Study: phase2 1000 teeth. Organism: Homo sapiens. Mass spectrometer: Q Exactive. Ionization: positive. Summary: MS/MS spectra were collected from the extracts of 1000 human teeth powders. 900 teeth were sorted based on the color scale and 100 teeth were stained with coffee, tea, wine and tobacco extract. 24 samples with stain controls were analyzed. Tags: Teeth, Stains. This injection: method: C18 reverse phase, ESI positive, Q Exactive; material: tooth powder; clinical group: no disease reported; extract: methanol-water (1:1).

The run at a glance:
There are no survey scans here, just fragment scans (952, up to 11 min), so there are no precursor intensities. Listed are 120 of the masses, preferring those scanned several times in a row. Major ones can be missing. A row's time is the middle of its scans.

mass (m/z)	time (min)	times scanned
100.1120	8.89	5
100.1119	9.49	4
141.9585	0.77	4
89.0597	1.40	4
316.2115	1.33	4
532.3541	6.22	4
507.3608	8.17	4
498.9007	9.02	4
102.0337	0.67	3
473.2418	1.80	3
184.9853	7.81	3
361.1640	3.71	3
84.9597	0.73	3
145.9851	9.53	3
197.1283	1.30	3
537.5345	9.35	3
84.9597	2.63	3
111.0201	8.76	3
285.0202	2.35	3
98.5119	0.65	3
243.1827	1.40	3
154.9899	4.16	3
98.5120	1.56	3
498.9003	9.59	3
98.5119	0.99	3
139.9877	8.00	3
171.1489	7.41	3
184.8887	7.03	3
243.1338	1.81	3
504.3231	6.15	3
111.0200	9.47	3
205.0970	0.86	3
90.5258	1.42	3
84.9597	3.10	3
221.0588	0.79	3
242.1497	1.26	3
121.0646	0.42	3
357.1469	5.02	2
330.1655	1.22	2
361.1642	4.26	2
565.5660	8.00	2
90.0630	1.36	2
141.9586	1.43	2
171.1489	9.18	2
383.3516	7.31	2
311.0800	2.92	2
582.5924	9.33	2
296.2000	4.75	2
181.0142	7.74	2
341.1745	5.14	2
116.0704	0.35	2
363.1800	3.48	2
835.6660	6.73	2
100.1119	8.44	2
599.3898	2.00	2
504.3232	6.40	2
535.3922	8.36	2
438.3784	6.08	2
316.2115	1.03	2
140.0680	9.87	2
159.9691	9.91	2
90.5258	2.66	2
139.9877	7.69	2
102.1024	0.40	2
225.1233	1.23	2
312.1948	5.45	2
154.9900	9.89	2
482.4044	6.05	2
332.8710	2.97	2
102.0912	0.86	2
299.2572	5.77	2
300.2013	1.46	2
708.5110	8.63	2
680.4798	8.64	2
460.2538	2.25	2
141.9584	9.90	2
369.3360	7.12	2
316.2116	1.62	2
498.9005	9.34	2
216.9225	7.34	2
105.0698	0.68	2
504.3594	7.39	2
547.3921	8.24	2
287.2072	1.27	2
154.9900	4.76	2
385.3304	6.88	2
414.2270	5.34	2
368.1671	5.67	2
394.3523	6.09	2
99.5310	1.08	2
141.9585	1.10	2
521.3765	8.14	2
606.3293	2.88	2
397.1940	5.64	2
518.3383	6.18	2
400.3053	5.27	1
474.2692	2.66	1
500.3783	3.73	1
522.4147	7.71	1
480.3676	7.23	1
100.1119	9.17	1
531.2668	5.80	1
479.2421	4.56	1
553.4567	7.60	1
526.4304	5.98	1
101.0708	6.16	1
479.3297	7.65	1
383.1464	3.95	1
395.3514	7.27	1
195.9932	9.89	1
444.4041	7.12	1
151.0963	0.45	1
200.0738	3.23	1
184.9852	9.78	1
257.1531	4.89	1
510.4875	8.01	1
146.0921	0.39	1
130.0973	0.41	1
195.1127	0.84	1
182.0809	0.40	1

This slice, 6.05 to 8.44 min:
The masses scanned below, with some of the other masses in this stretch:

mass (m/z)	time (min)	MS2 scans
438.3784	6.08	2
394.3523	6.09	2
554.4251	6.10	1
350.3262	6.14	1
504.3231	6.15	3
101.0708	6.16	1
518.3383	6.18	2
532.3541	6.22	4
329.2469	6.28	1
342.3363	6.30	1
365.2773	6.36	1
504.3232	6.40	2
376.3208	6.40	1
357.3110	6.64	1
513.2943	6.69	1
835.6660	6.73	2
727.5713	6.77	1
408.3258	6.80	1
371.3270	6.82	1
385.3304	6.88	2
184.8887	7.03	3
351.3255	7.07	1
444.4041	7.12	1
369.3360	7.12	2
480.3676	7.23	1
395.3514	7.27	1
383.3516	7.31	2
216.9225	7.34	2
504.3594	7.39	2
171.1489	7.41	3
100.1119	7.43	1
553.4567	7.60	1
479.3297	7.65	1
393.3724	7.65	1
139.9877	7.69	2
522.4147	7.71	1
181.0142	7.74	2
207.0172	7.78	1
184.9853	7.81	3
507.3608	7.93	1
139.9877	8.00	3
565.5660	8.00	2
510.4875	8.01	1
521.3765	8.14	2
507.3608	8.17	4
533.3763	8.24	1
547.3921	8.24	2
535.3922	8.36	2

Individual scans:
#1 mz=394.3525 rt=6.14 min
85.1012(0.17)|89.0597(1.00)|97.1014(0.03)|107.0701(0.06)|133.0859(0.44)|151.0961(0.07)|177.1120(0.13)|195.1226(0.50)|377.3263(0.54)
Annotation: Likely formula C21H44O5 ([M+NH4]+, ion C21H48NO5+). (p = 0.99). Class: Organooxygen compounds.
Possible structures for C21H44O5 [M+NH4]+ (probability):
  2-[2-[2-(2-tridecoxyethoxy)ethoxy]ethoxy]ethanol, CCCCCCCCCCCCCOCCOCCOCCOCCO: 0.39
  2-[2-[2-[2-(11-methyldodecoxy)ethoxy]ethoxy]ethoxy]ethanol, CC(C)CCCCCCCCCCOCCOCCOCCOCCO: 0.11
  CCCCCCCCCC(C)CCOCCOCCOCCOCCO (in silico): 0.03
  something else: 0.47
Assigned peaks:
  377.3263 C21H45O5+ loss of NH3
  195.1226 C8H19O5+ loss of C13H29N
  151.0961 C6H15O4+
  107.0701 C4H11O3+
  85.1012 C6H13+

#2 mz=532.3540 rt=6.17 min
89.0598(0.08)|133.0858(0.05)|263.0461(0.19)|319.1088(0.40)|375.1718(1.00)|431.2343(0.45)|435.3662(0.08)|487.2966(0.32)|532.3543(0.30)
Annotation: C31H51NO4P+ fits the precursor's mass; [M+H]+ of C31H50NO4P. Structure not assigned.
Assigned peaks:
  532.3543 C31H51NO4P+ (precursor)
  487.2966 C29H44O4P+ loss of C2H7N
  431.2343 C25H36O4P+ loss of C6H15N
  375.1718 C21H28O4P+ loss of C10H23N
  319.1088 C17H20O4P+
  263.0461 C13H12O4P+

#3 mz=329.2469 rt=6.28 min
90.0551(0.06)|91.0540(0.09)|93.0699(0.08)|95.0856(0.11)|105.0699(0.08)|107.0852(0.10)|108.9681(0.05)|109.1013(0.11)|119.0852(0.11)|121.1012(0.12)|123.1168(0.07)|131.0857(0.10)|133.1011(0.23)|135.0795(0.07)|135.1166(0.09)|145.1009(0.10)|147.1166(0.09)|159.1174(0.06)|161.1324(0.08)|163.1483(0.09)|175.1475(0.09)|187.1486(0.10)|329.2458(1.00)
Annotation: The ion is C22H33O2+. (p = 0.99). Class: Fatty Acyls.
Assigned peaks:
  329.2458 C22H33O2+ (precursor)
  187.1486 C14H19+ loss of C8H14O2
  175.1475 C13H19+ loss of C9H14O2
  163.1483 C12H19+ loss of C10H14O2
  161.1324 C12H17+ loss of C10H16O2
  159.1174 C12H15+ loss of C10H18O2
  147.1166 C11H15+ loss of C11H18O2
  145.1009 C11H13+ loss of C11H20O2
  135.1166 C10H15+ loss of C12H18O2
  135.0795 C9H11O+ loss of C13H22O
  133.1011 C10H13+ loss of C12H20O2
  131.0857 C10H11+ loss of C12H22O2
  123.1168 C9H15+
  121.1012 C9H13+
  119.0852 C9H11+
  109.1013 C8H13+
  107.0852 C8H11+
  105.0699 C8H9+
  95.0856 C7H11+
  93.0699 C7H9+
  91.0540 C7H7+

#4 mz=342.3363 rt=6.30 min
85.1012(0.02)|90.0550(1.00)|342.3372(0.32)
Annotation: The ion is C21H44NO2+. (p = 0.99).
Possible structures for C21H43NO2 [M+H]+ (probability):
  octadecyl 3-aminopropanoate, CCCCCCCCCCCCCCCCCCOC(=O)CCN: 0.14
  something else: 0.86
Assigned peaks:
  342.3372 C21H44NO2+ (precursor)
  90.0550 C3H8NO2+

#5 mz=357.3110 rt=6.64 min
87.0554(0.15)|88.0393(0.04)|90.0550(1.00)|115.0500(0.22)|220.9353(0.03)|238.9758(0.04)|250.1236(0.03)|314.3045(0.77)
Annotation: Likely formula C20H40N2O3 ([M+H]+, ion C20H41N2O3+). (p = 0.90). Class: Carboxylic acids and derivatives.
Assigned peaks:
  314.3045 C19H40NO2+ loss of HNCO
  115.0500 C4H7N2O2+
  90.0550 C3H8NO2+
  87.0554 C3H7N2O+

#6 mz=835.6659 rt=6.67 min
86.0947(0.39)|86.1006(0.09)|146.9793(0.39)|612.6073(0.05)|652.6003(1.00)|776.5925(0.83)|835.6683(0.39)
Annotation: [M+Na]+ of SM 42:2;O2, C47H93N2O6P. (p = 0.96).
Assigned peaks:
  835.6683 C47H93N2NaO6P+ (precursor)
  776.5925 C44H84NNaO6P+ loss of C3H9N

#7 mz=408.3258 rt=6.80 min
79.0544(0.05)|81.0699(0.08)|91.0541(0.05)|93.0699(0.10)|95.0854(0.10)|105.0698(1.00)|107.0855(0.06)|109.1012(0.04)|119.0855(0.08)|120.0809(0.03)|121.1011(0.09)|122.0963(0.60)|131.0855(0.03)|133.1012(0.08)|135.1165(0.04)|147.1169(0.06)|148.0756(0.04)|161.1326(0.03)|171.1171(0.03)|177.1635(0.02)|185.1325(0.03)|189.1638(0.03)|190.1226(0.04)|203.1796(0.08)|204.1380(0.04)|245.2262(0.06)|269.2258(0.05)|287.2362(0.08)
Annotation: Lipid FA 20:4 amide of phenethylamine (C28H41NO, [M+H]+), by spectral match. Double-bond position and branching are not determined. Class: N-acyl amide.
Assigned peaks:
  287.2362 C20H31O+ loss of C8H11N
  269.2258 C20H29+ loss of C8H13NO
  245.2262 C18H29+ loss of C10H13NO
  204.1380 C13H18NO+
  203.1796 C15H23+
  190.1226 C12H16NO+
  189.1638 C14H21+
  185.1325 C14H17+
  177.1635 C13H21+
  171.1171 C13H15+
  161.1326 C12H17+
  148.0756 C9H10NO+
  147.1169 C11H15+
  135.1165 C10H15+
  133.1012 C10H13+
  131.0855 C10H11+
  122.0963 C8H12N+
  121.1011 C9H13+
  120.0809 C8H10N+
  119.0855 C9H11+
  109.1012 C8H13+
  107.0855 C8H11+
  105.0698 C8H9+
  95.0854 C7H11+
  93.0699 C7H9+
  91.0541 C7H7+
  81.0699 C6H9+
  79.0544 C6H7+

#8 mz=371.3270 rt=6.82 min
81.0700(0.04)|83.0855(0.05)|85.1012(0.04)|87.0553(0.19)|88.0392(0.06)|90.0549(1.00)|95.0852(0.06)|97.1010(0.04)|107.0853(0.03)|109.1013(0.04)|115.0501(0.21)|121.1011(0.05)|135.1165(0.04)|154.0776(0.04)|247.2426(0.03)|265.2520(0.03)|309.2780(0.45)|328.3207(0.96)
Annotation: The ion is C21H43N2O3+. (p = 0.96). Class: Carboxylic acids and derivatives.
Assigned peaks:
  328.3207 C20H42NO2+ loss of HNCO
  309.2780 C20H37O2+ loss of CH6N2O
  121.1011 C9H13+
  115.0501 C4H7N2O2+
  95.0852 C7H11+
  90.0549 C3H8NO2+
  88.0392 C3H6NO2+
  87.0553 C3H7N2O+
  83.0855 C6H11+

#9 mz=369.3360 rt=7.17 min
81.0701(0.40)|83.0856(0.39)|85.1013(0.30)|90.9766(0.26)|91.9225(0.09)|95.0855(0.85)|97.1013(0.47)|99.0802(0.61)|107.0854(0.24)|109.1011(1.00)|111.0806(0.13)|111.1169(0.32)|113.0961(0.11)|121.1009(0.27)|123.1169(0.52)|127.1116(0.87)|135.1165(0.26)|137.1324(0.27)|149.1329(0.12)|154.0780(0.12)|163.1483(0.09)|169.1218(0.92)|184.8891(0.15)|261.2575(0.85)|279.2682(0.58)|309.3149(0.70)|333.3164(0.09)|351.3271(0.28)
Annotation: Ion formula probably C23H45O3+. (p = 0.77).
Assigned peaks:
  309.3149 C21H41O+ loss of C2H4O2
  279.2682 C19H35O+ loss of C4H10O2
  169.1218 C10H17O2+
  163.1483 C12H19+
  149.1329 C11H17+
  137.1324 C10H17+
  135.1165 C10H15+
  127.1116 C8H15O+
  123.1169 C9H15+
  121.1009 C9H13+
  113.0961 C7H13O+
  111.1169 C8H15+
  111.0806 C7H11O+
  109.1011 C8H13+
  107.0854 C8H11+
  99.0802 C6H11O+
  97.1013 C7H13+
  95.0855 C7H11+
  85.1013 C6H13+
  83.0856 C6H11+
  81.0701 C6H9+

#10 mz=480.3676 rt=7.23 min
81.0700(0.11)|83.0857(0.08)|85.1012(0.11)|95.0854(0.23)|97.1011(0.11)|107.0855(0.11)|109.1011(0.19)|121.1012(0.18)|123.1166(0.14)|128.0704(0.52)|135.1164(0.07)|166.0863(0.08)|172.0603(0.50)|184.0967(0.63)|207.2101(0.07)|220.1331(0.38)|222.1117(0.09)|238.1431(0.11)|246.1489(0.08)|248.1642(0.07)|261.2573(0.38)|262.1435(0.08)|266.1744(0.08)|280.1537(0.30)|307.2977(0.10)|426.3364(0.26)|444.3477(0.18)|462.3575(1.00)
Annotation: Likely formula C28H49NO5 ([M+H]+, ion C28H50NO5+). (p = 0.84).
Assigned peaks:
  462.3575 C28H48NO4+ loss of H2O
  444.3477 C28H46NO3+ loss of 2 H2O
  426.3364 C28H44NO2+ loss of 3 H2O
  280.1537 C15H22NO4+
  266.1744 C15H24NO3+
  262.1435 C15H20NO3+
  261.2573 C19H33+
  248.1642 C15H22NO2+
  246.1489 C15H20NO2+
  238.1431 C13H20NO3+
  222.1117 C12H16NO3+
  220.1331 C13H18NO2+
  207.2101 C15H27+
  184.0967 C9H14NO3+
  172.0603 C7H10NO4+
  166.0863 C9H12NO2+
  135.1164 C10H15+
  128.0704 C6H10NO2+
  123.1166 C9H15+
  121.1012 C9H13+
  109.1011 C8H13+
  107.0855 C8H11+
  97.1011 C7H13+
  95.0854 C7H11+
  85.1012 C6H13+
  83.0857 C6H11+
  81.0700 C6H9+

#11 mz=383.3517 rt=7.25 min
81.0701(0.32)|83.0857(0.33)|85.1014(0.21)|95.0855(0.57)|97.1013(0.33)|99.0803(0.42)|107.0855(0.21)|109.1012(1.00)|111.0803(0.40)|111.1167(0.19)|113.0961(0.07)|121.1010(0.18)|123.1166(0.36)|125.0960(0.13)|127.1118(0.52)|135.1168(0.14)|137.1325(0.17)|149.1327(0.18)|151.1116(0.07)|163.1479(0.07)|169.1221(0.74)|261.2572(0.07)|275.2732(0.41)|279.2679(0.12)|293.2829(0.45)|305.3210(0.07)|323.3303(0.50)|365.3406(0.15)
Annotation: Likely formula C24H46O3 ([M+H]+, ion C24H47O3+). (p = 0.80).
Assigned peaks:
  365.3406 C24H45O2+ loss of H2O
  323.3303 C22H43O+ loss of C2H4O2
  305.3210 C22H41+ loss of C2H6O3
  293.2829 C20H37O+ loss of C4H10O2
  279.2679 C19H35O+ loss of C5H12O2
  169.1221 C10H17O2+
  163.1479 C12H19+
  151.1116 C10H15O+
  149.1327 C11H17+
  137.1325 C10H17+
  135.1168 C10H15+
  127.1118 C8H15O+
  125.0960 C8H13O+
  123.1166 C9H15+
  121.1010 C9H13+
  113.0961 C7H13O+
  111.1167 C8H15+
  111.0803 C7H11O+
  109.1012 C8H13+
  107.0855 C8H11+
  99.0803 C6H11O+
  97.1013 C7H13+
  95.0855 C7H11+
  85.1014 C6H13+
  83.0857 C6H11+
  81.0701 C6H9+

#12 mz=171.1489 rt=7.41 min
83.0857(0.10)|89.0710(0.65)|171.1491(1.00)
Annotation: Likely formula C9H18N2O ([M+H]+, ion C9H19N2O+). (p = 0.93).
Possible structures for C9H18N2O [M+H]+ (probability):
  2-amino-N-cyclohexylpropanamide, CC(N)C(=O)NC1CCCCC1: 0.08
  2-(methylamino)-N-(1-methylcyclopentyl)acetamide, CNCC(=O)NC1(C)CCCC1: 0.04
  1-Cyclohexyl-3-ethylurea, CCNC(=O)NC1CCCCC1: 0.04
  something else: 0.84
Assigned peaks:
  171.1491 C9H19N2O+ (precursor)
  89.0710 C3H9N2O+ loss of C6H10
  83.0857 C6H11+ loss of C3H8N2O

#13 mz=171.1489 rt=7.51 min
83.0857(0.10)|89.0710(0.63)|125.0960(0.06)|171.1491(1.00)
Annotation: Likely formula C9H18N2O ([M+H]+, ion C9H19N2O+). (p = 0.95).
Assigned peaks:
  171.1491 C9H19N2O+ (precursor)
  125.0960 C8H13O+ loss of CH6N2
  89.0710 C3H9N2O+ loss of C6H10
  83.0857 C6H11+ loss of C3H8N2O

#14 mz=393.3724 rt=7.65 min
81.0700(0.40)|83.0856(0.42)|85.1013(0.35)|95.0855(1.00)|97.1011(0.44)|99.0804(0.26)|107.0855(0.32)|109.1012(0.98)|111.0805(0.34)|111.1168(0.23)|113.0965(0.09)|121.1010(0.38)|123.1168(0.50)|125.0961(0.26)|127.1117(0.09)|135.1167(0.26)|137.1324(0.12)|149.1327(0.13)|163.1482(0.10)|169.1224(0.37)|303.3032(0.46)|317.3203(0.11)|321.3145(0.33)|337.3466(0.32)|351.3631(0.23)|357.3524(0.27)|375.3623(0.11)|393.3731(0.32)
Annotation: The ion is C26H49O2+. (p = 0.99).
Assigned peaks:
  393.3731 C26H49O2+ (precursor)
  375.3623 C26H47O+ loss of H2O
  357.3524 C26H45+ loss of 2 H2O
  351.3631 C24H47O+ loss of C2H2O
  337.3466 C23H45O+ loss of C3H4O
  321.3145 C22H41O+ loss of C4H8O
  317.3203 C23H41+ loss of C3H8O2
  169.1224 C10H17O2+
  163.1482 C12H19+
  149.1327 C11H17+
  137.1324 C10H17+
  135.1167 C10H15+
  127.1117 C8H15O+
  125.0961 C8H13O+
  123.1168 C9H15+
  121.1010 C9H13+
  113.0965 C7H13O+
  111.1168 C8H15+
  111.0805 C7H11O+
  109.1012 C8H13+
  107.0855 C8H11+
  99.0804 C6H11O+
  97.1011 C7H13+
  95.0855 C7H11+
  85.1013 C6H13+
  83.0856 C6H11+
  81.0700 C6H9+

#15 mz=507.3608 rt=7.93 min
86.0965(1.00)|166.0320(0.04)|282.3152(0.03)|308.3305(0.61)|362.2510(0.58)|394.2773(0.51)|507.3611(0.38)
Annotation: Best formula C29H50N2O3S as [M+H]+; not identified further.
Assigned peaks:
  507.3611 C29H51N2O3S+ (precursor)
  394.2773 C23H40NO2S+ loss of C6H11NO
  362.2510 C22H36NOS+ loss of C7H15NO2
  308.3305 C21H42N+ loss of C8H9NO3S
  86.0965 C5H12N+

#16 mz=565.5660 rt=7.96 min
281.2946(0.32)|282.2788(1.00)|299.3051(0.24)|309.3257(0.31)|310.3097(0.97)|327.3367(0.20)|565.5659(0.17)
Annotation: The ion is C36H73N2O2+. (p = 1.00). Class: Fatty Acyls.
Assigned peaks:
  565.5659 C36H73N2O2+ (precursor)
  327.3367 C20H43N2O+
  310.3097 C20H40NO+
  309.3257 C20H41N2+
  299.3051 C18H39N2O+
  282.2788 C18H36NO+
  281.2946 C18H37N2+

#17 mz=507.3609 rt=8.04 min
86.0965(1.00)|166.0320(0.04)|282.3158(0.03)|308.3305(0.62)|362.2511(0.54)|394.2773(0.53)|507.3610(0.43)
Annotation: Formula C29H50N2O3S ([M+H]+), rings plus double bonds: 6. No structure assigned.
Assigned peaks:
  507.3610 C29H51N2O3S+ (precursor)
  394.2773 C23H40NO2S+ loss of C6H11NO
  362.2511 C22H36NOS+ loss of C7H15NO2
  308.3305 C21H42N+ loss of C8H9NO3S
  86.0965 C5H12N+

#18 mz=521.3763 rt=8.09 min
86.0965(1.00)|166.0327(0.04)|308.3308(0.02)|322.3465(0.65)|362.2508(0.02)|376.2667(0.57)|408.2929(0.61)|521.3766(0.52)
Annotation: Ion C30H53N2O3S+; neutral C30H52N2O3S, RDBE 6; structure open.
Assigned peaks:
  521.3766 C30H53N2O3S+ (precursor)
  408.2929 C24H42NO2S+ loss of C6H11NO
  376.2667 C23H38NOS+ loss of C7H15NO2
  322.3465 C22H44N+ loss of C8H9NO3S
  166.0327 C8H8NOS+
  86.0965 C5H12N+

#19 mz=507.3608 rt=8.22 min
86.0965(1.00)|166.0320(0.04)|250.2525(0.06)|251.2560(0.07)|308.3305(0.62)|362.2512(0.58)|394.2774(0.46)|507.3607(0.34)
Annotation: Level 4: C29H50N2O3S | [M+H]+.
Assigned peaks:
  507.3607 C29H51N2O3S+ (precursor)
  394.2774 C23H40NO2S+ loss of C6H11NO
  362.2512 C22H36NOS+ loss of C7H15NO2
  308.3305 C21H42N+ loss of C8H9NO3S
  250.2525 C17H32N+
  86.0965 C5H12N+

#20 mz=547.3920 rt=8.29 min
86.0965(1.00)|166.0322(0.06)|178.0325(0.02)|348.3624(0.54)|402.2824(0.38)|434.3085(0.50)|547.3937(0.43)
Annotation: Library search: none. Formula candidates: C32H55N2O3S+, score 0.70. Top candidate: [M+H]+ of C32H54N2O3S. If C32H55N2O3S+: fragment formulas: 434.3085 C26H44NO2S+, 402.2824 C25H40NOS+, 348.3624 C24H46N+, 166.0322 C8H8NOS+, 86.0965 C5H12N+.

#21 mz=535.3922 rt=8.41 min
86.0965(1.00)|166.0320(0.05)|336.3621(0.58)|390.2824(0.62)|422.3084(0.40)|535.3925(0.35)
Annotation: Ion C31H55N2O3S+; neutral C31H54N2O3S, RDBE 6; structure open.
Assigned peaks:
  535.3925 C31H55N2O3S+ (precursor)
  422.3084 C25H44NO2S+ loss of C6H11NO
  390.2824 C24H40NOS+ loss of C7H15NO2
  336.3621 C23H46N+ loss of C8H9NO3S
  166.0320 C8H8NOS+
  86.0965 C5H12N+

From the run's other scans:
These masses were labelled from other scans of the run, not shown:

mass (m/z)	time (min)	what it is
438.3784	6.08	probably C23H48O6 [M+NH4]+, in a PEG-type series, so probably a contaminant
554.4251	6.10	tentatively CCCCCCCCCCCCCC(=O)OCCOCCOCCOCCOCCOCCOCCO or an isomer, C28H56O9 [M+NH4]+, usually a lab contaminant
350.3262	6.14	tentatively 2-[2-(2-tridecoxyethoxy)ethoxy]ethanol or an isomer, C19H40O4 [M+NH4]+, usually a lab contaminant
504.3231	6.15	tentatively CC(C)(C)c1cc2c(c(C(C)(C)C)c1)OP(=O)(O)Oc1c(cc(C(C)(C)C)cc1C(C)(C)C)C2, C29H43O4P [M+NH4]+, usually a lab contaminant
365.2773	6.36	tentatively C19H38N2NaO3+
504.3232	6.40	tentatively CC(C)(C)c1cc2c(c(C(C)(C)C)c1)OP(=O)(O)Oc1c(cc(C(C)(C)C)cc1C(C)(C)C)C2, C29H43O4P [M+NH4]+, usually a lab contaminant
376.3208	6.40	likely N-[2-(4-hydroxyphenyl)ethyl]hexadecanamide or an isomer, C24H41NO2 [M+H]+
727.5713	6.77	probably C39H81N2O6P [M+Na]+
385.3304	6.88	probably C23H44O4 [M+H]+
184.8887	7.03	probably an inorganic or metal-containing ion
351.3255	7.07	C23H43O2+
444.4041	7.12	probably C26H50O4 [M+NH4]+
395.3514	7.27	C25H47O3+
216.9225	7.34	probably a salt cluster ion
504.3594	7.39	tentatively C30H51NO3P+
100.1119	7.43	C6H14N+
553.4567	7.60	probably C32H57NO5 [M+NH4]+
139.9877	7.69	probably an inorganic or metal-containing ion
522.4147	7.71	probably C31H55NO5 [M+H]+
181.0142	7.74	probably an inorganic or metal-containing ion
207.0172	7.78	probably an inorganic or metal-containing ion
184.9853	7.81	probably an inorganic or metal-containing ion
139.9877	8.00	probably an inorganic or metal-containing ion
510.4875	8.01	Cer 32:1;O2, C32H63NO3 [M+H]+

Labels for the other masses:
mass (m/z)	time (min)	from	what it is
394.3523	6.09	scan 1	probably C21H44O5 [M+NH4]+, in a PEG-type series, so probably a contaminant
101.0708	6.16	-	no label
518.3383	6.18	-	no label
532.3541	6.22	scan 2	probably C31H50NO4P [M+H]+
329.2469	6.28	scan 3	C22H33O2+
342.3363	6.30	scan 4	C21H44NO2+
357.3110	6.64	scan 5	probably C20H40N2O3 [M+H]+
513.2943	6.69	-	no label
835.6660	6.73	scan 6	SM 42:2;O2, C47H93N2O6P [M+Na]+
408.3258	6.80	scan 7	putatively FA 20:4 amide of phenethylamine, C28H41NO [M+H]+
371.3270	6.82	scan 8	C21H43N2O3+
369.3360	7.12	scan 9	tentatively C23H45O3+
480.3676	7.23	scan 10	probably C28H49NO5 [M+H]+
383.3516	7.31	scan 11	probably C24H46O3 [M+H]+
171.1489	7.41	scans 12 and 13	probably C9H18N2O [M+H]+
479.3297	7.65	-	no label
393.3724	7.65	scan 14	C26H49O2+
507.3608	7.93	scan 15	probably C29H50N2O3S [M+H]+
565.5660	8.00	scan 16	C36H73N2O2+
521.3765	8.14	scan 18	C30H53N2O3S+
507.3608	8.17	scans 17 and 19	probably C29H50N2O3S [M+H]+
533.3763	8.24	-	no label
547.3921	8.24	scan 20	no label
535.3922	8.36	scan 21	C31H55N2O3S+